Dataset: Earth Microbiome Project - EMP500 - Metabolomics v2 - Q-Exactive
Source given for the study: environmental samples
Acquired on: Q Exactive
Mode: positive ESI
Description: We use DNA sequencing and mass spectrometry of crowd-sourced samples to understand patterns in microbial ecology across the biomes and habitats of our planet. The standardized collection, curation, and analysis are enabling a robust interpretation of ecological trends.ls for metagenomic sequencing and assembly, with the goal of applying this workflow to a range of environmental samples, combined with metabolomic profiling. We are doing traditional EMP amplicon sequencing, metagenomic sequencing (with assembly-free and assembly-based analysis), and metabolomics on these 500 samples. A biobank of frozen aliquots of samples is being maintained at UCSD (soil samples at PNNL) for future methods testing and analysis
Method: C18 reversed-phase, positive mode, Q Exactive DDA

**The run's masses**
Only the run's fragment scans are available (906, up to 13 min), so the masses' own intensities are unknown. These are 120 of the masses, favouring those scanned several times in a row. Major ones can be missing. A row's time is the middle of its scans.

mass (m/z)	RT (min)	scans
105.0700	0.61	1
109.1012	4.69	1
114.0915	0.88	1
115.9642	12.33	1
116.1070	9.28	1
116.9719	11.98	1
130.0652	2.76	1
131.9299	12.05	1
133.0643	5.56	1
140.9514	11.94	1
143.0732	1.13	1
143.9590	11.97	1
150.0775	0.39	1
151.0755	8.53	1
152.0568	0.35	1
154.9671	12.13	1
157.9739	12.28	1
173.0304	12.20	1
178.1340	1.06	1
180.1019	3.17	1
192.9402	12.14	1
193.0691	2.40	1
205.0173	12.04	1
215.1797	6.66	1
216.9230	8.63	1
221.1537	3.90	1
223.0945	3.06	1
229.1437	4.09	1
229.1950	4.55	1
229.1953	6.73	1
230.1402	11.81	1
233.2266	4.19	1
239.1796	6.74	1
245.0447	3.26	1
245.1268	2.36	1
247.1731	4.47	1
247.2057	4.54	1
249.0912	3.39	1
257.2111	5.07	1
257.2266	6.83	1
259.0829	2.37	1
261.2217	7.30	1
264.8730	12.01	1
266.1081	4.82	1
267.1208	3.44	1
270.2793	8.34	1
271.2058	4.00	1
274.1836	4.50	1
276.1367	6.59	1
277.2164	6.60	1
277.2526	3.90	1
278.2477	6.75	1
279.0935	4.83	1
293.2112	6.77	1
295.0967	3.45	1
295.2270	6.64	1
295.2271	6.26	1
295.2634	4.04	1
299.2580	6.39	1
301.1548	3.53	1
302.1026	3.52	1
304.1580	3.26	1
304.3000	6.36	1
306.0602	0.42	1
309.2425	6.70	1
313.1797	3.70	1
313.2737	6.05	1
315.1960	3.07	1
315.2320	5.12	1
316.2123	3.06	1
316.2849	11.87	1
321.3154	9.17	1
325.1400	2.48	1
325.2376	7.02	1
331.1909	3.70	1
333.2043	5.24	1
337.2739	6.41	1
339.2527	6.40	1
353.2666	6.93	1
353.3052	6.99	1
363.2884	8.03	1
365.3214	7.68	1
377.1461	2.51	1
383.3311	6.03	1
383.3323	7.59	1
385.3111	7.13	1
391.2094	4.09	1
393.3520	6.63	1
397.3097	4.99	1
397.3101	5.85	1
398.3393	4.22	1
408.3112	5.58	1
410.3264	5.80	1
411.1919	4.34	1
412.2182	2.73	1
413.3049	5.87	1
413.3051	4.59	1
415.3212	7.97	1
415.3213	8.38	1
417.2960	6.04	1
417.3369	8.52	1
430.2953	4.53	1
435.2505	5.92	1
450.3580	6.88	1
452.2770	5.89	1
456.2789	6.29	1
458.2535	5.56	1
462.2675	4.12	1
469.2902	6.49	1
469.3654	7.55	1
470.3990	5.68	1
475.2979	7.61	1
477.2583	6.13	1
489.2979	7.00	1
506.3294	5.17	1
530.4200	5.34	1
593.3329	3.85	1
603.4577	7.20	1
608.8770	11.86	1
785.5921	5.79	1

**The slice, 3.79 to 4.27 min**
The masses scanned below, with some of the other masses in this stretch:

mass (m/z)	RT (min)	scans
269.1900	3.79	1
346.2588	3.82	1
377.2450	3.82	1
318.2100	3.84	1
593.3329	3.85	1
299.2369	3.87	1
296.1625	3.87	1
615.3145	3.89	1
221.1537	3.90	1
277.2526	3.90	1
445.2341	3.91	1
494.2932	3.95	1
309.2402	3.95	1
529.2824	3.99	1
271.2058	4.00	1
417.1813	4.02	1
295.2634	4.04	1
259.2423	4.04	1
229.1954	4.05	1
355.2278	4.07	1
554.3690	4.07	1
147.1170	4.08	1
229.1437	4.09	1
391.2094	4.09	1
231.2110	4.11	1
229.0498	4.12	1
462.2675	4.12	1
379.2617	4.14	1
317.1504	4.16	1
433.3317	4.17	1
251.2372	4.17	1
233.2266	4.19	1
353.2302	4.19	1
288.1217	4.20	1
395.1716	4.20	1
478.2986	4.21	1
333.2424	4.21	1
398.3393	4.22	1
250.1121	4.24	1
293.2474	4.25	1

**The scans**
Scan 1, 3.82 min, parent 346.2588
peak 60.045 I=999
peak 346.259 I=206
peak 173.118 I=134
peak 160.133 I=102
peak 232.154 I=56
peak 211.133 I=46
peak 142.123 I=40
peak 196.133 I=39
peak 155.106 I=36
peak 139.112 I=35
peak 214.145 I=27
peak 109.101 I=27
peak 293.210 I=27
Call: Ion formula probably C18H36NO5+. This scan alone may not settle the call. (p = 0.82).
Assigned peaks: m/z 346.259 precursor | m/z 232.154 C11H22NO4+ | m/z 173.118 C9H17O3+ | m/z 160.133 C8H18NO2+ | m/z 142.123 C8H16NO+ | m/z 60.045 C2H6NO+

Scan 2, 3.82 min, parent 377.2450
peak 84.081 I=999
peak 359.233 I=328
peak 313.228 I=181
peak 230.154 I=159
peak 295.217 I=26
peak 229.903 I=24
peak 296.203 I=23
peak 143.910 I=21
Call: Ion formula probably C21H33N2O4+. (p = 0.76).
Assigned peaks: m/z 359.233 C21H31N2O3+ (loss of H2O) | m/z 313.228 C20H29N2O+ (loss of CH2O2 + H2O) | m/z 230.154 C15H20NO+ | m/z 84.081 C5H10N+

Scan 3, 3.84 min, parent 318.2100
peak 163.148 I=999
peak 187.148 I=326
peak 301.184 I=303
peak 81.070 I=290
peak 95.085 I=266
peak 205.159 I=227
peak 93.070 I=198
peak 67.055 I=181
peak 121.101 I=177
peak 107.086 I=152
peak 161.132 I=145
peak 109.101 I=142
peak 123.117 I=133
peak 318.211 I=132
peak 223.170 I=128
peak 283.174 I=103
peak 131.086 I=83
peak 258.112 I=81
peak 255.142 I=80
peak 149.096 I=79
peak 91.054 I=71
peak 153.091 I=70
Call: C16H32NO3S+; most likely C16H28O3S as [M+NH4]+. No structure assigned. (p = 0.82).
Assigned peaks: m/z 318.211 precursor | m/z 301.184 C16H29O3S+ (loss of NH3) | m/z 283.174 C16H27O2S+ (loss of H2O + NH3) | m/z 255.142 C14H23O2S+ | m/z 223.170 C14H23O2+ | m/z 205.159 C14H21O+ | m/z 187.148 C14H19+ | m/z 163.148 C12H19+ | m/z 161.132 C12H17+ | m/z 153.091 C9H13O2+ | m/z 149.096 C10H13O+ | m/z 131.086 C10H11+ | m/z 123.117 C9H15+ | m/z 109.101 C8H13+ | m/z 107.086 C8H11+ | m/z 95.085 C7H11+ | m/z 93.070 C7H9+ | m/z 91.054 C7H7+ | m/z 81.070 C6H9+ | m/z 67.055 C5H7+

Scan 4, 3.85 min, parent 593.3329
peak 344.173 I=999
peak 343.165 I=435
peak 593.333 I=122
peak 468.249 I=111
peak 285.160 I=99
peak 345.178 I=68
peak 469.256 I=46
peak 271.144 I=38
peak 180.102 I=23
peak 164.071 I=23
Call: C33H45N4O6+; most likely C33H44N4O6 as [M+H]+. No structure assigned. (p = 0.74).
Assigned peaks: m/z 593.333 precursor | m/z 468.249 C26H34N3O5+ | m/z 344.173 C19H24N2O4+• | m/z 343.165 C19H23N2O4+ | m/z 285.160 C17H21N2O2+
Possible structures for C33H44N4O6 [M+H]+ (probability): CCC1=C(C)C(Cc2[nH]c(C=C3N=C(CC4NC(=O)C(C)C4CC)C(C)=C3CCC(=O)O)c(CCC(=O)O)c2C)NC1=O (in silico) (0.16) | none of these (0.84)

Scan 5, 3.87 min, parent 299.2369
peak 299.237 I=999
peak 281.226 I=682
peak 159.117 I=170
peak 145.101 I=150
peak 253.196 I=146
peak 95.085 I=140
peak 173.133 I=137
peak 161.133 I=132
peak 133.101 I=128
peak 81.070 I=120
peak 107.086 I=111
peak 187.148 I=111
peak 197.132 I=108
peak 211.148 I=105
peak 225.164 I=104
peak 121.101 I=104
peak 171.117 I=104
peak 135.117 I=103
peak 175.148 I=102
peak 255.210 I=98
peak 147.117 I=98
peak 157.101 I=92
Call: The ion is C21H31O+. (p = 1.00). Likely class: Steroids and steroid derivatives.
Assigned peaks: m/z 299.237 precursor | m/z 281.226 C21H29+ (loss of H2O) | m/z 255.210 C19H27+ (loss of C2H4O) | m/z 253.196 C19H25+ (loss of C2H6O) | m/z 225.164 C17H21+ (loss of C4H10O) | m/z 211.148 C16H19+ (loss of C5H12O) | m/z 197.132 C15H17+ | m/z 187.148 C14H19+ | m/z 175.148 C13H19+ | m/z 173.133 C13H17+ | m/z 171.117 C13H15+ | m/z 161.133 C12H17+ | m/z 159.117 C12H15+ | m/z 157.101 C12H13+ | m/z 147.117 C11H15+ | m/z 145.101 C11H13+ | m/z 135.117 C10H15+ | m/z 133.101 C10H13+ | m/z 107.086 C8H11+ | m/z 95.085 C7H11+ | m/z 81.070 C6H9+
Possible structures for C21H32O2 [M+H-H2O]+ (probability): 5beta-pregnan-3,20-dione, CC(=O)C1CCC2C3CCC4CC(=O)CCC4(C)C3CCC12C (0.29) | C=C1CCC2C3CCC4CC(C)(O)CCC4(C=O)C3CCC12C (0.04) | none of these (0.67)

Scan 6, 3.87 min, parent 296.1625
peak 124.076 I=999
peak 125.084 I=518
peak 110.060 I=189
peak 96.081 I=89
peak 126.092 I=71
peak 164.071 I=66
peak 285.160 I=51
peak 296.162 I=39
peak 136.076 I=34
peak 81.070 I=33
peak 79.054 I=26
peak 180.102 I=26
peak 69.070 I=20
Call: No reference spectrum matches. Ranked ion formulas (unconfirmed): C12H27NO5P+, score 0.65. Top candidate: [M+H]+ of C12H26NO5P. Under C12H27NO5P+: assigned product ions: 164.071 C9H10NO2+, 126.092 C7H12NO+, 124.076 C7H10NO+, 110.060 C6H8NO+, 96.081 C6H10N+.

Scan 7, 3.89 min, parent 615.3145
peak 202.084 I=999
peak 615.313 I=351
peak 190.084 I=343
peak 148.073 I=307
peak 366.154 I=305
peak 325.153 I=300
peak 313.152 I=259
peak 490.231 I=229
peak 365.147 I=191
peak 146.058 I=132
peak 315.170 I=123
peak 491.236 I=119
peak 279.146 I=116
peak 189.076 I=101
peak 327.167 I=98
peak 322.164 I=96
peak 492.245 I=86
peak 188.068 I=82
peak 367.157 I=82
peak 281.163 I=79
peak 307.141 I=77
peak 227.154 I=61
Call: Elutes with scan 4, and together they fit one molecule, C33H44N4O6, as [M+H]+ there and [M+Na]+ here. Tentatively Urobilinogen, CCC1=C(C)C(Cc2[nH]c(Cc3[nH]c(CC4NC(=O)C(C)=C4CC)c(C)c3CCC(=O)O)c(CCC(=O)O)c2C)NC1=O (C33H44N4O6, [M+Na]+). (p = 0.63). Likely class: Tetrapyrroles and derivatives.
Assigned peaks: m/z 615.313 precursor | m/z 490.231 C26H33N3NaO5+ | m/z 325.153 C17H22N2NaO3+ | m/z 322.164 C17H24NO5+ | m/z 315.170 C18H23N2O3+ | m/z 313.152 C16H22N2NaO3+ | m/z 281.163 C16H22N2NaO+ | m/z 227.154 C15H19N2+ | m/z 202.084 C10H13NNaO2+ | m/z 190.084 C9H13NNaO2+ | m/z 189.076 C8H13O5+ | m/z 188.068 C9H11NNaO2+ | m/z 148.073 C7H11NNaO+ | m/z 146.058 C7H9NNaO+
Possible structures for C33H44N4O6 [M+Na]+ (probability): Urobilinogen, CCC1=C(C)C(Cc2[nH]c(Cc3[nH]c(CC4NC(=O)C(C)=C4CC)c(C)c3CCC(=O)O)c(CCC(=O)O)c2C)NC1=O (0.63) | CCC1=C(C)C(Cc2[nH]c(Cc3[nH]c(CC4NC(=O)C(CC)=C4C)c(C)c3CCC(=O)O)c(CCC(=O)O)c2C)NC1=O (0.04) | none of these (0.33)

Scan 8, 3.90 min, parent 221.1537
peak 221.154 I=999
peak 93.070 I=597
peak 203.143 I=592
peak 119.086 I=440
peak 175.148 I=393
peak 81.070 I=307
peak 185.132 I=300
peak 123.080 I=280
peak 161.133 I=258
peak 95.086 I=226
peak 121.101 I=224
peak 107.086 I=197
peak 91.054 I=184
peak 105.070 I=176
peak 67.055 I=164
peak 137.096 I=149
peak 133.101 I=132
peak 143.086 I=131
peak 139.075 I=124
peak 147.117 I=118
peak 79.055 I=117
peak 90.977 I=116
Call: The ion is C14H21O2+. (p = 1.00).
Assigned peaks: m/z 221.154 precursor | m/z 203.143 C14H19O+ (loss of H2O) | m/z 185.132 C14H17+ (loss of 2 H2O) | m/z 175.148 C13H19+ (loss of CH2O2) | m/z 161.133 C12H17+ (loss of C2H4O2) | m/z 147.117 C11H15+ (loss of C3H6O2) | m/z 143.086 C11H11+ | m/z 139.075 C8H11O2+ (loss of C6H10) | m/z 137.096 C9H13O+ (loss of C5H8O) | m/z 133.101 C10H13+ (loss of C4H8O2) | m/z 123.080 C8H11O+ (loss of C6H10O) | m/z 119.086 C9H11+ | m/z 107.086 C8H11+ | m/z 105.070 C8H9+ | m/z 95.086 C7H11+ | m/z 93.070 C7H9+ | m/z 91.054 C7H7+ | m/z 81.070 C6H9+ | m/z 79.055 C6H7+ | m/z 67.055 C5H7+

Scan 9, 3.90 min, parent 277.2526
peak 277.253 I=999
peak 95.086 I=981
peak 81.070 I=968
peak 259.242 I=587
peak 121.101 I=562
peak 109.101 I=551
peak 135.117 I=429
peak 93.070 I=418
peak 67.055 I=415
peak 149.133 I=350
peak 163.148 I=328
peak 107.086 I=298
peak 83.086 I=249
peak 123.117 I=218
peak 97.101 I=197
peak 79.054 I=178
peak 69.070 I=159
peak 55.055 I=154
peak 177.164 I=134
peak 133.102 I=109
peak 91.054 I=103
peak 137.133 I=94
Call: The ion is C19H33O+. (p = 1.00).
Assigned peaks: m/z 277.253 precursor | m/z 259.242 C19H31+ (loss of H2O) | m/z 177.164 C13H21+ | m/z 163.148 C12H19+ | m/z 149.133 C11H17+ | m/z 137.133 C10H17+ | m/z 135.117 C10H15+ | m/z 133.102 C10H13+ | m/z 123.117 C9H15+ | m/z 109.101 C8H13+ | m/z 107.086 C8H11+ | m/z 97.101 C7H13+ | m/z 95.086 C7H11+ | m/z 93.070 C7H9+ | m/z 91.054 C7H7+ | m/z 83.086 C6H11+ | m/z 81.070 C6H9+ | m/z 79.054 C6H7+ | m/z 69.070 C5H9+ | m/z 67.055 C5H7+ | m/z 55.055 C4H7+

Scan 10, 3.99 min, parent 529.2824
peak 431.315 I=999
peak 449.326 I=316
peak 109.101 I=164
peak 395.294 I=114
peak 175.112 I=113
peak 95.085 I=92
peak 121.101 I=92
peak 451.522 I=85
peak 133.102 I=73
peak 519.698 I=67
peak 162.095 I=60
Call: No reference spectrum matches. No confident formula. Neutral losses: SO3 to 449.326. By mass alone: 133.102 C10H13+, 109.101 C8H13+, 95.085 C7H11+.

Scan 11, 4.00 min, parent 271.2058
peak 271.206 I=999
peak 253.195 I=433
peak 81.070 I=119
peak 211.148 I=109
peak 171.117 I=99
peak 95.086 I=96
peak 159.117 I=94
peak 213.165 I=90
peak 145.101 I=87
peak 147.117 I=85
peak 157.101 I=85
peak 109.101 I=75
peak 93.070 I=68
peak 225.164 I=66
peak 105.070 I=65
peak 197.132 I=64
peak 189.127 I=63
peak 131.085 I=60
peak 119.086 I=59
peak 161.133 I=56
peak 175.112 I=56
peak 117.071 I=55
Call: The ion is C19H27O+. (p = 1.00). Likely class: Steroids and steroid derivatives.
Assigned peaks: m/z 271.206 precursor | m/z 253.195 C19H25+ (loss of H2O) | m/z 225.164 C17H21+ (loss of C2H6O) | m/z 211.148 C16H19+ (loss of C3H8O) | m/z 197.132 C15H17+ (loss of C4H10O) | m/z 189.127 C13H17O+ (loss of C6H10) | m/z 175.112 C12H15O+ (loss of C7H12) | m/z 171.117 C13H15+ | m/z 161.133 C12H17+ | m/z 159.117 C12H15+ | m/z 157.101 C12H13+ | m/z 147.117 C11H15+ | m/z 145.101 C11H13+ | m/z 131.085 C10H11+ | m/z 119.086 C9H11+ | m/z 117.071 C9H9+ | m/z 109.101 C8H13+ | m/z 105.070 C8H9+ | m/z 95.086 C7H11+ | m/z 93.070 C7H9+ | m/z 81.070 C6H9+

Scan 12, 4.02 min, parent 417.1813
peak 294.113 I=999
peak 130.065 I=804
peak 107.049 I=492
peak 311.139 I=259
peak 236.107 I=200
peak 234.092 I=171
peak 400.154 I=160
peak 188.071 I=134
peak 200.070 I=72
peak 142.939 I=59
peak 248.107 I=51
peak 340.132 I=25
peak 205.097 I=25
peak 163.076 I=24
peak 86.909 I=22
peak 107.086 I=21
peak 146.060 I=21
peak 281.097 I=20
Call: The ion is C25H25N2O4+. (p = 0.97).
Assigned peaks: m/z 400.154 C25H22NO4+ (loss of NH3) | m/z 311.139 C18H19N2O3+ | m/z 294.113 C18H16NO3+ | m/z 248.107 C17H14NO+ | m/z 236.107 C16H14NO+ | m/z 234.092 C16H12NO+ | m/z 200.070 C12H10NO2+ | m/z 188.071 C11H10NO2+ | m/z 130.065 C9H8N+ | m/z 107.049 C7H7O+

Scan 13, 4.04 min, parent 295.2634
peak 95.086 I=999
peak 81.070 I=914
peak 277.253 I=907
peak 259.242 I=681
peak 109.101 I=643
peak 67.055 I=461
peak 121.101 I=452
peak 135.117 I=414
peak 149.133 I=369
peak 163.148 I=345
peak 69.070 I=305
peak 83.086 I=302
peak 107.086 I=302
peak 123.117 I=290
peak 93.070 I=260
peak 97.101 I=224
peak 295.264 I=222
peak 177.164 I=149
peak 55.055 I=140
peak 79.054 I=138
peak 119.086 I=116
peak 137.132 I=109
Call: The ion is C19H35O2+. (p = 1.00). Likely class: Fatty Acyls.
Assigned peaks: m/z 295.264 precursor | m/z 277.253 C19H33O+ (loss of H2O) | m/z 259.242 C19H31+ (loss of 2 H2O) | m/z 177.164 C13H21+ | m/z 163.148 C12H19+ | m/z 149.133 C11H17+ | m/z 137.132 C10H17+ | m/z 135.117 C10H15+ | m/z 123.117 C9H15+ | m/z 119.086 C9H11+ | m/z 109.101 C8H13+ | m/z 107.086 C8H11+ | m/z 97.101 C7H13+ | m/z 95.086 C7H11+ | m/z 93.070 C7H9+ | m/z 83.086 C6H11+ | m/z 81.070 C6H9+ | m/z 79.054 C6H7+ | m/z 69.070 C5H9+ | m/z 67.055 C5H7+ | m/z 55.055 C4H7+

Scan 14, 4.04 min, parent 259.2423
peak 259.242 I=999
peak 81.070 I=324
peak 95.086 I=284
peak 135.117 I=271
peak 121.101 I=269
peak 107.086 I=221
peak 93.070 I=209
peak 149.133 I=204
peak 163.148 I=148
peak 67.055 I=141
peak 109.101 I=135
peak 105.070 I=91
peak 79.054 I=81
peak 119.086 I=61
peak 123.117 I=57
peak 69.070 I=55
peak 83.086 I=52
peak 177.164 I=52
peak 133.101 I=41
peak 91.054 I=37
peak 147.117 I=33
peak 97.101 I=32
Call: The ion is C19H31+. (p = 1.00).
Assigned peaks: m/z 259.242 precursor | m/z 177.164 C13H21+ (loss of C6H10) | m/z 163.148 C12H19+ (loss of C7H12) | m/z 149.133 C11H17+ | m/z 147.117 C11H15+ | m/z 135.117 C10H15+ | m/z 133.101 C10H13+ | m/z 123.117 C9H15+ | m/z 119.086 C9H11+ | m/z 109.101 C8H13+ | m/z 107.086 C8H11+ | m/z 105.070 C8H9+ | m/z 97.101 C7H13+ | m/z 95.086 C7H11+ | m/z 93.070 C7H9+ | m/z 91.054 C7H7+ | m/z 83.086 C6H11+ | m/z 81.070 C6H9+ | m/z 79.054 C6H7+ | m/z 69.070 C5H9+ | m/z 67.055 C5H7+

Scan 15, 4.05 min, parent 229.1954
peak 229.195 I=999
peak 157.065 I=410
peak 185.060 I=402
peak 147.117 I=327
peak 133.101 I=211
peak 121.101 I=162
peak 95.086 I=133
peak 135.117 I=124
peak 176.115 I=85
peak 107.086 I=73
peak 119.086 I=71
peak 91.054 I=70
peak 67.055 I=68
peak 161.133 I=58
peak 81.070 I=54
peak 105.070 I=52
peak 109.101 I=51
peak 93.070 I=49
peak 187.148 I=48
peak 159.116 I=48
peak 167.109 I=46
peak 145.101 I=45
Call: The ion is C17H25+. This scan alone may not settle the call. (p = 0.96).
Assigned peaks: m/z 229.195 precursor | m/z 187.148 C14H19+ (loss of C3H6) | m/z 161.133 C12H17+ (loss of C5H8) | m/z 159.116 C12H15+ (loss of C5H10) | m/z 147.117 C11H15+ (loss of C6H10) | m/z 145.101 C11H13+ (loss of C6H12) | m/z 135.117 C10H15+ (loss of C7H10) | m/z 133.101 C10H13+ (loss of C7H12) | m/z 119.086 C9H11+ | m/z 109.101 C8H13+ | m/z 107.086 C8H11+ | m/z 105.070 C8H9+ | m/z 95.086 C7H11+ | m/z 93.070 C7H9+ | m/z 91.054 C7H7+ | m/z 81.070 C6H9+ | m/z 67.055 C5H7+

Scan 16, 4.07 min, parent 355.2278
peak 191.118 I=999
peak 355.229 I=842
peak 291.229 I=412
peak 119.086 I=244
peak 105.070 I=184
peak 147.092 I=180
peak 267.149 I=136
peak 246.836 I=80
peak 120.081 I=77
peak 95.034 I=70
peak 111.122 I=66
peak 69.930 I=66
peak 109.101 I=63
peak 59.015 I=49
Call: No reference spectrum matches. No confident formula. By mass alone: 147.092 C9H11N2+, 120.081 C8H10N+, 119.086 C9H11+, 109.101 C8H13+, 105.070 C8H9+.

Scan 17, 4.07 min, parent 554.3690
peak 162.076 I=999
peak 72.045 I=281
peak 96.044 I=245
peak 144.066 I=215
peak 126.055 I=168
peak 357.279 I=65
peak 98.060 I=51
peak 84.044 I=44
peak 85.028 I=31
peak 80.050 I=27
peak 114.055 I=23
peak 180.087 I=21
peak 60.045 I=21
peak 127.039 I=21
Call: The ion is C30H52NO8+. (p = 0.91). Likely class: Steroids and steroid derivatives.
Assigned peaks: m/z 357.279 C24H37O2+ | m/z 162.076 C6H12NO4+ | m/z 144.066 C6H10NO3+ | m/z 126.055 C6H8NO2+ | m/z 98.060 C5H8NO+ | m/z 96.044 C5H6NO+ | m/z 84.044 C4H6NO+ | m/z 72.045 C3H6NO+

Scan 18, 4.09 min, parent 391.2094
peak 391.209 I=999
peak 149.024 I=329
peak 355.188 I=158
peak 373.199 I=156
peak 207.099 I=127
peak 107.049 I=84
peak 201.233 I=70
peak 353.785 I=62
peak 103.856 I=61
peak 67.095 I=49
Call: C20H32NaO6+; most likely C20H32O6 as [M+Na]+. No structure assigned. (p = 0.94).
Assigned peaks: m/z 391.209 precursor | m/z 373.199 C20H30NaO5+ (loss of H2O) | m/z 207.099 C10H16NaO3+ | m/z 149.024 C8H5O3+ | m/z 107.049 C7H7O+

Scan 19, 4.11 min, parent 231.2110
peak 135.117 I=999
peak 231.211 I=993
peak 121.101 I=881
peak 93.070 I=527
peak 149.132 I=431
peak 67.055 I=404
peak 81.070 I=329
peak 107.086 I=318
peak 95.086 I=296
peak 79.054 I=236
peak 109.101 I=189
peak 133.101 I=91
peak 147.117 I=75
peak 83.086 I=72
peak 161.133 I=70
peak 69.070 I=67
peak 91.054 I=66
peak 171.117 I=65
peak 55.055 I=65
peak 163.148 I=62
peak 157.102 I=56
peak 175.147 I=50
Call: The ion is C17H27+. (p = 1.00).
Assigned peaks: m/z 231.211 precursor | m/z 175.147 C13H19+ (loss of C4H8) | m/z 163.148 C12H19+ (loss of C5H8) | m/z 161.133 C12H17+ (loss of C5H10) | m/z 149.132 C11H17+ (loss of C6H10) | m/z 147.117 C11H15+ (loss of C6H12) | m/z 135.117 C10H15+ (loss of C7H12) | m/z 133.101 C10H13+ (loss of C7H14) | m/z 109.101 C8H13+ | m/z 107.086 C8H11+ | m/z 95.086 C7H11+ | m/z 93.070 C7H9+ | m/z 91.054 C7H7+ | m/z 83.086 C6H11+ | m/z 81.070 C6H9+ | m/z 79.054 C6H7+ | m/z 69.070 C5H9+ | m/z 67.055 C5H7+ | m/z 55.055 C4H7+

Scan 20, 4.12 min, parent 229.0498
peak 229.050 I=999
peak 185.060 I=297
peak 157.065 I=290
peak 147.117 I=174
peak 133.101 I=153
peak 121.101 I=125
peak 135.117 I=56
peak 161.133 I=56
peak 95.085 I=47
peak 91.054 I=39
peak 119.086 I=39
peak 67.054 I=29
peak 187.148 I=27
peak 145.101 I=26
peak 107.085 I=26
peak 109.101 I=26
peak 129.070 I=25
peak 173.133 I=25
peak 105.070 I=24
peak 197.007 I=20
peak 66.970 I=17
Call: Tentatively Urolithin, O=c1oc2cc(O)ccc2c2ccc(O)cc12 (C13H8O4, [M+H]+).

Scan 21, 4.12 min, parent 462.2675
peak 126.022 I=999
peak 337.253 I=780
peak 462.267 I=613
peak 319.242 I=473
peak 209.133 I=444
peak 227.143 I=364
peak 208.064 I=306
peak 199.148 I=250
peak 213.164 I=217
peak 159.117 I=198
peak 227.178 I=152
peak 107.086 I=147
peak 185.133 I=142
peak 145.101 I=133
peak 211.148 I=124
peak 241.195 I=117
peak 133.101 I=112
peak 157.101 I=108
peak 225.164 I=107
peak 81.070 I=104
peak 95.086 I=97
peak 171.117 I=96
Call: Ion formula probably C26H40NO4S+. (p = 0.64).
Assigned peaks: m/z 462.267 precursor | m/z 337.253 C24H33O+ | m/z 319.242 C24H31+ | m/z 241.195 C18H25+ | m/z 227.143 C16H19O+ | m/z 225.164 C17H21+ | m/z 213.164 C16H21+ | m/z 211.148 C16H19+ | m/z 209.133 C16H17+ | m/z 208.064 C7H14NO4S+ | m/z 199.148 C15H19+ | m/z 185.133 C14H17+ | m/z 171.117 C13H15+ | m/z 159.117 C12H15+ | m/z 157.101 C12H13+ | m/z 145.101 C11H13+ | m/z 133.101 C10H13+ | m/z 126.022 C2H8NO3S+ | m/z 107.086 C8H11+ | m/z 95.086 C7H11+ | m/z 81.070 C6H9+

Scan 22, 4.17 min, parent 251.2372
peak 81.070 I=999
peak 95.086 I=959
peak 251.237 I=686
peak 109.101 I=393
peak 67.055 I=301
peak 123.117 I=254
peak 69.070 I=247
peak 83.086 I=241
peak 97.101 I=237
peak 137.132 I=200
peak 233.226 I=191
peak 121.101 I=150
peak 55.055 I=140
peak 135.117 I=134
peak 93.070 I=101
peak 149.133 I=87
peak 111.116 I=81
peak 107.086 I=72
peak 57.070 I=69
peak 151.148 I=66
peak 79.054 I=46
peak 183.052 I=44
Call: The ion is C17H31O+. (p = 1.00).
Assigned peaks: m/z 251.237 precursor | m/z 233.226 C17H29+ (loss of H2O) | m/z 151.148 C11H19+ | m/z 149.133 C11H17+ | m/z 137.132 C10H17+ | m/z 135.117 C10H15+ | m/z 123.117 C9H15+ | m/z 111.116 C8H15+ | m/z 109.101 C8H13+ | m/z 107.086 C8H11+ | m/z 97.101 C7H13+ | m/z 95.086 C7H11+ | m/z 93.070 C7H9+ | m/z 83.086 C6H11+ | m/z 81.070 C6H9+ | m/z 79.054 C6H7+ | m/z 69.070 C5H9+ | m/z 67.055 C5H7+ | m/z 57.070 C4H9+ | m/z 55.055 C4H7+

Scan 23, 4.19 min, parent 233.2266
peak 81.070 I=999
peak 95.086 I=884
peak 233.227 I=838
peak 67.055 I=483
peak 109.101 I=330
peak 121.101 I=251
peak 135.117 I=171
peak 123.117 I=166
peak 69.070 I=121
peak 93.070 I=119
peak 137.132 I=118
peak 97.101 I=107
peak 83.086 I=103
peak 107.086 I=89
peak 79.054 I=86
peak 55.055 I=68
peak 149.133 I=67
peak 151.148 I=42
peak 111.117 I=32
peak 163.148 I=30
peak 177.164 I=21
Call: The ion is C17H29+. (p = 1.00).
Assigned peaks: m/z 233.227 precursor | m/z 151.148 C11H19+ (loss of C6H10) | m/z 149.133 C11H17+ (loss of C6H12) | m/z 137.132 C10H17+ (loss of C7H12) | m/z 135.117 C10H15+ (loss of C7H14) | m/z 123.117 C9H15+ | m/z 109.101 C8H13+ | m/z 107.086 C8H11+ | m/z 97.101 C7H13+ | m/z 95.086 C7H11+ | m/z 93.070 C7H9+ | m/z 83.086 C6H11+ | m/z 81.070 C6H9+ | m/z 79.054 C6H7+ | m/z 69.070 C5H9+ | m/z 67.055 C5H7+ | m/z 55.055 C4H7+

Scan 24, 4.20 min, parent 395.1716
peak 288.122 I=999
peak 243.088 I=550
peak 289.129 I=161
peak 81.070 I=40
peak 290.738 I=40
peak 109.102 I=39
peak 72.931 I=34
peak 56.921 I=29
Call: Ion formula probably C21H23N4O4+. (p = 0.53).
Assigned peaks: m/z 289.129 C14H17N4O3+ | m/z 288.122 C14H16N4O3+• | m/z 243.088 C12H11N4O2+

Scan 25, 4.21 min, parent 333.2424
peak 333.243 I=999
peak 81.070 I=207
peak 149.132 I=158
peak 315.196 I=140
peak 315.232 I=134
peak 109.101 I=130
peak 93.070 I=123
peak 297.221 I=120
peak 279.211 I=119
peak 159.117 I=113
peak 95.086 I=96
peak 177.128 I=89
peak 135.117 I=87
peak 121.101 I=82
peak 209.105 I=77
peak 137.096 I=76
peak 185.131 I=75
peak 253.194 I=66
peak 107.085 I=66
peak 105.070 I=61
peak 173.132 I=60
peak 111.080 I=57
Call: C21H33O3+; most likely C21H32O3 as [M+H]+. No structure assigned. (p = 0.84).
Assigned peaks: m/z 333.243 precursor | m/z 315.232 C21H31O2+ (loss of H2O) | m/z 297.221 C21H29O+ (loss of 2 H2O) | m/z 279.211 C21H27+ (loss of 3 H2O) | m/z 177.128 C12H17O+ | m/z 173.132 C13H17+ | m/z 159.117 C12H15+ | m/z 149.132 C11H17+ | m/z 137.096 C9H13O+ | m/z 135.117 C10H15+ | m/z 111.080 C7H11O+ | m/z 109.101 C8H13+ | m/z 107.085 C8H11+ | m/z 105.070 C8H9+ | m/z 95.086 C7H11+ | m/z 93.070 C7H9+ | m/z 81.070 C6H9+
Possible structures for C21H32O3 [M+H]+ (probability): Alfaxalone, CC(=O)C1CCC2C3CCC4CC(O)CCC4(C)C3C(=O)CC12C (0.45) | CC(=O)C1=CCC2C3CCC4CC(O)C(O)CC4(C)C3CCC12C (0.18) | CC(=O)C1=CCC2C3CC(O)C4CC(O)CCC4(C)C3CCC12C (0.13) | C#CC1(O)CCC2C3CCC4CC(O)C(O)CC4(C)C3CCC21C (0.04) | CC=C1C(=O)CC2C3CCC4C(O)C(O)CCC4(C)C3CCC12C (0.04) | none of these (0.16)

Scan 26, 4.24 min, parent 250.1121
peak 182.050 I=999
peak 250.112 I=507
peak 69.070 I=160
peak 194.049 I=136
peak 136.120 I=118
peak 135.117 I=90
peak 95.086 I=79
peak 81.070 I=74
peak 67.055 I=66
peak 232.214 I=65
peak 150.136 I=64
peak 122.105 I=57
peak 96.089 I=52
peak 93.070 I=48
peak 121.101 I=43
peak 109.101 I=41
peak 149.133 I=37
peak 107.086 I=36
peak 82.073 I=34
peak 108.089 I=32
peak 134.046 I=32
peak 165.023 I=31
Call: C11H16N5S+; most likely C11H15N5S as [M+H]+. No structure assigned. (p = 0.94).
Assigned peaks: m/z 250.112 precursor | m/z 194.049 C7H8N5S+ (loss of C4H8) | m/z 182.050 C6H8N5S+ (loss of C5H8) | m/z 109.101 C8H13+ | m/z 95.086 C7H11+ | m/z 93.070 C7H9+ | m/z 81.070 C6H9+ | m/z 69.070 C5H9+ | m/z 67.055 C5H7+
Possible structures for C11H15N5S [M+H]+ (probability): N-(3-methylbut-2-enyl)-2-methylsulfanyl-7H-purin-6-amine, CSc1nc(NCC=C(C)C)c2[nH]cnc2n1 (0.52) | none of these (0.48)

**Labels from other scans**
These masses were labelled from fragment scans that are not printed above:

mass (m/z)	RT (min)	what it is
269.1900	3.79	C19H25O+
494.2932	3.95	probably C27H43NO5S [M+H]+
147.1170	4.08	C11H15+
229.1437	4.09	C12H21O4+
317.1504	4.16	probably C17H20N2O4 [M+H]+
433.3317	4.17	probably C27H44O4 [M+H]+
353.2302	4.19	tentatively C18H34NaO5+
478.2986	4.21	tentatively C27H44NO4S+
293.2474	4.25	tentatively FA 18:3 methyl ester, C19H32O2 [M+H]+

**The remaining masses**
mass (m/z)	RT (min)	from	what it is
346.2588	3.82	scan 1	tentatively C18H36NO5+
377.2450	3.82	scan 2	tentatively C21H33N2O4+
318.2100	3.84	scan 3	probably C16H28O3S [M+NH4]+
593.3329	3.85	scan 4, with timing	probably [M+H]+ of the molecule that gives 615.3145 (tentatively Urobilinogen)
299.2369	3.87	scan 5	C21H31O+
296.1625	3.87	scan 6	unlabelled
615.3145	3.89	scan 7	tentatively Urobilinogen, C33H44N4O6 [M+Na]+
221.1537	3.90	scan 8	C14H21O2+
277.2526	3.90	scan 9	C19H33O+
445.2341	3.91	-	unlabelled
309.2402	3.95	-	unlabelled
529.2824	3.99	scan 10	unlabelled
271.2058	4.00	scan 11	C19H27O+
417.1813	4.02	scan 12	C25H25N2O4+
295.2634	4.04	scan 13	C19H35O2+
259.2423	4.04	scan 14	C19H31+
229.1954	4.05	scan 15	probably C17H25+
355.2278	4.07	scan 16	unlabelled
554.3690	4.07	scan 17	C30H52NO8+
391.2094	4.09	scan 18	probably C20H32O6 [M+Na]+
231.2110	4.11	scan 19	C17H27+
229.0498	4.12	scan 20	tentatively Urolithin, C13H8O4 [M+H]+
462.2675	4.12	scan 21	tentatively C26H40NO4S+
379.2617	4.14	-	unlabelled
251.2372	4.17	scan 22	C17H31O+
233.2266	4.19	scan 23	C17H29+
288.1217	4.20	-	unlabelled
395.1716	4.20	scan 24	tentatively C21H23N4O4+
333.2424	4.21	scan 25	probably C21H32O3 [M+H]+
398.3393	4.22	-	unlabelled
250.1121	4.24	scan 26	probably C11H15N5S [M+H]+

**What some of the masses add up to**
- At 3.89 min, 2 masses probably come from one molecule, tentatively Urobilinogen (C33H44N4O6): 615.3145 [M+Na]+ and 593.3329 [M+H]+.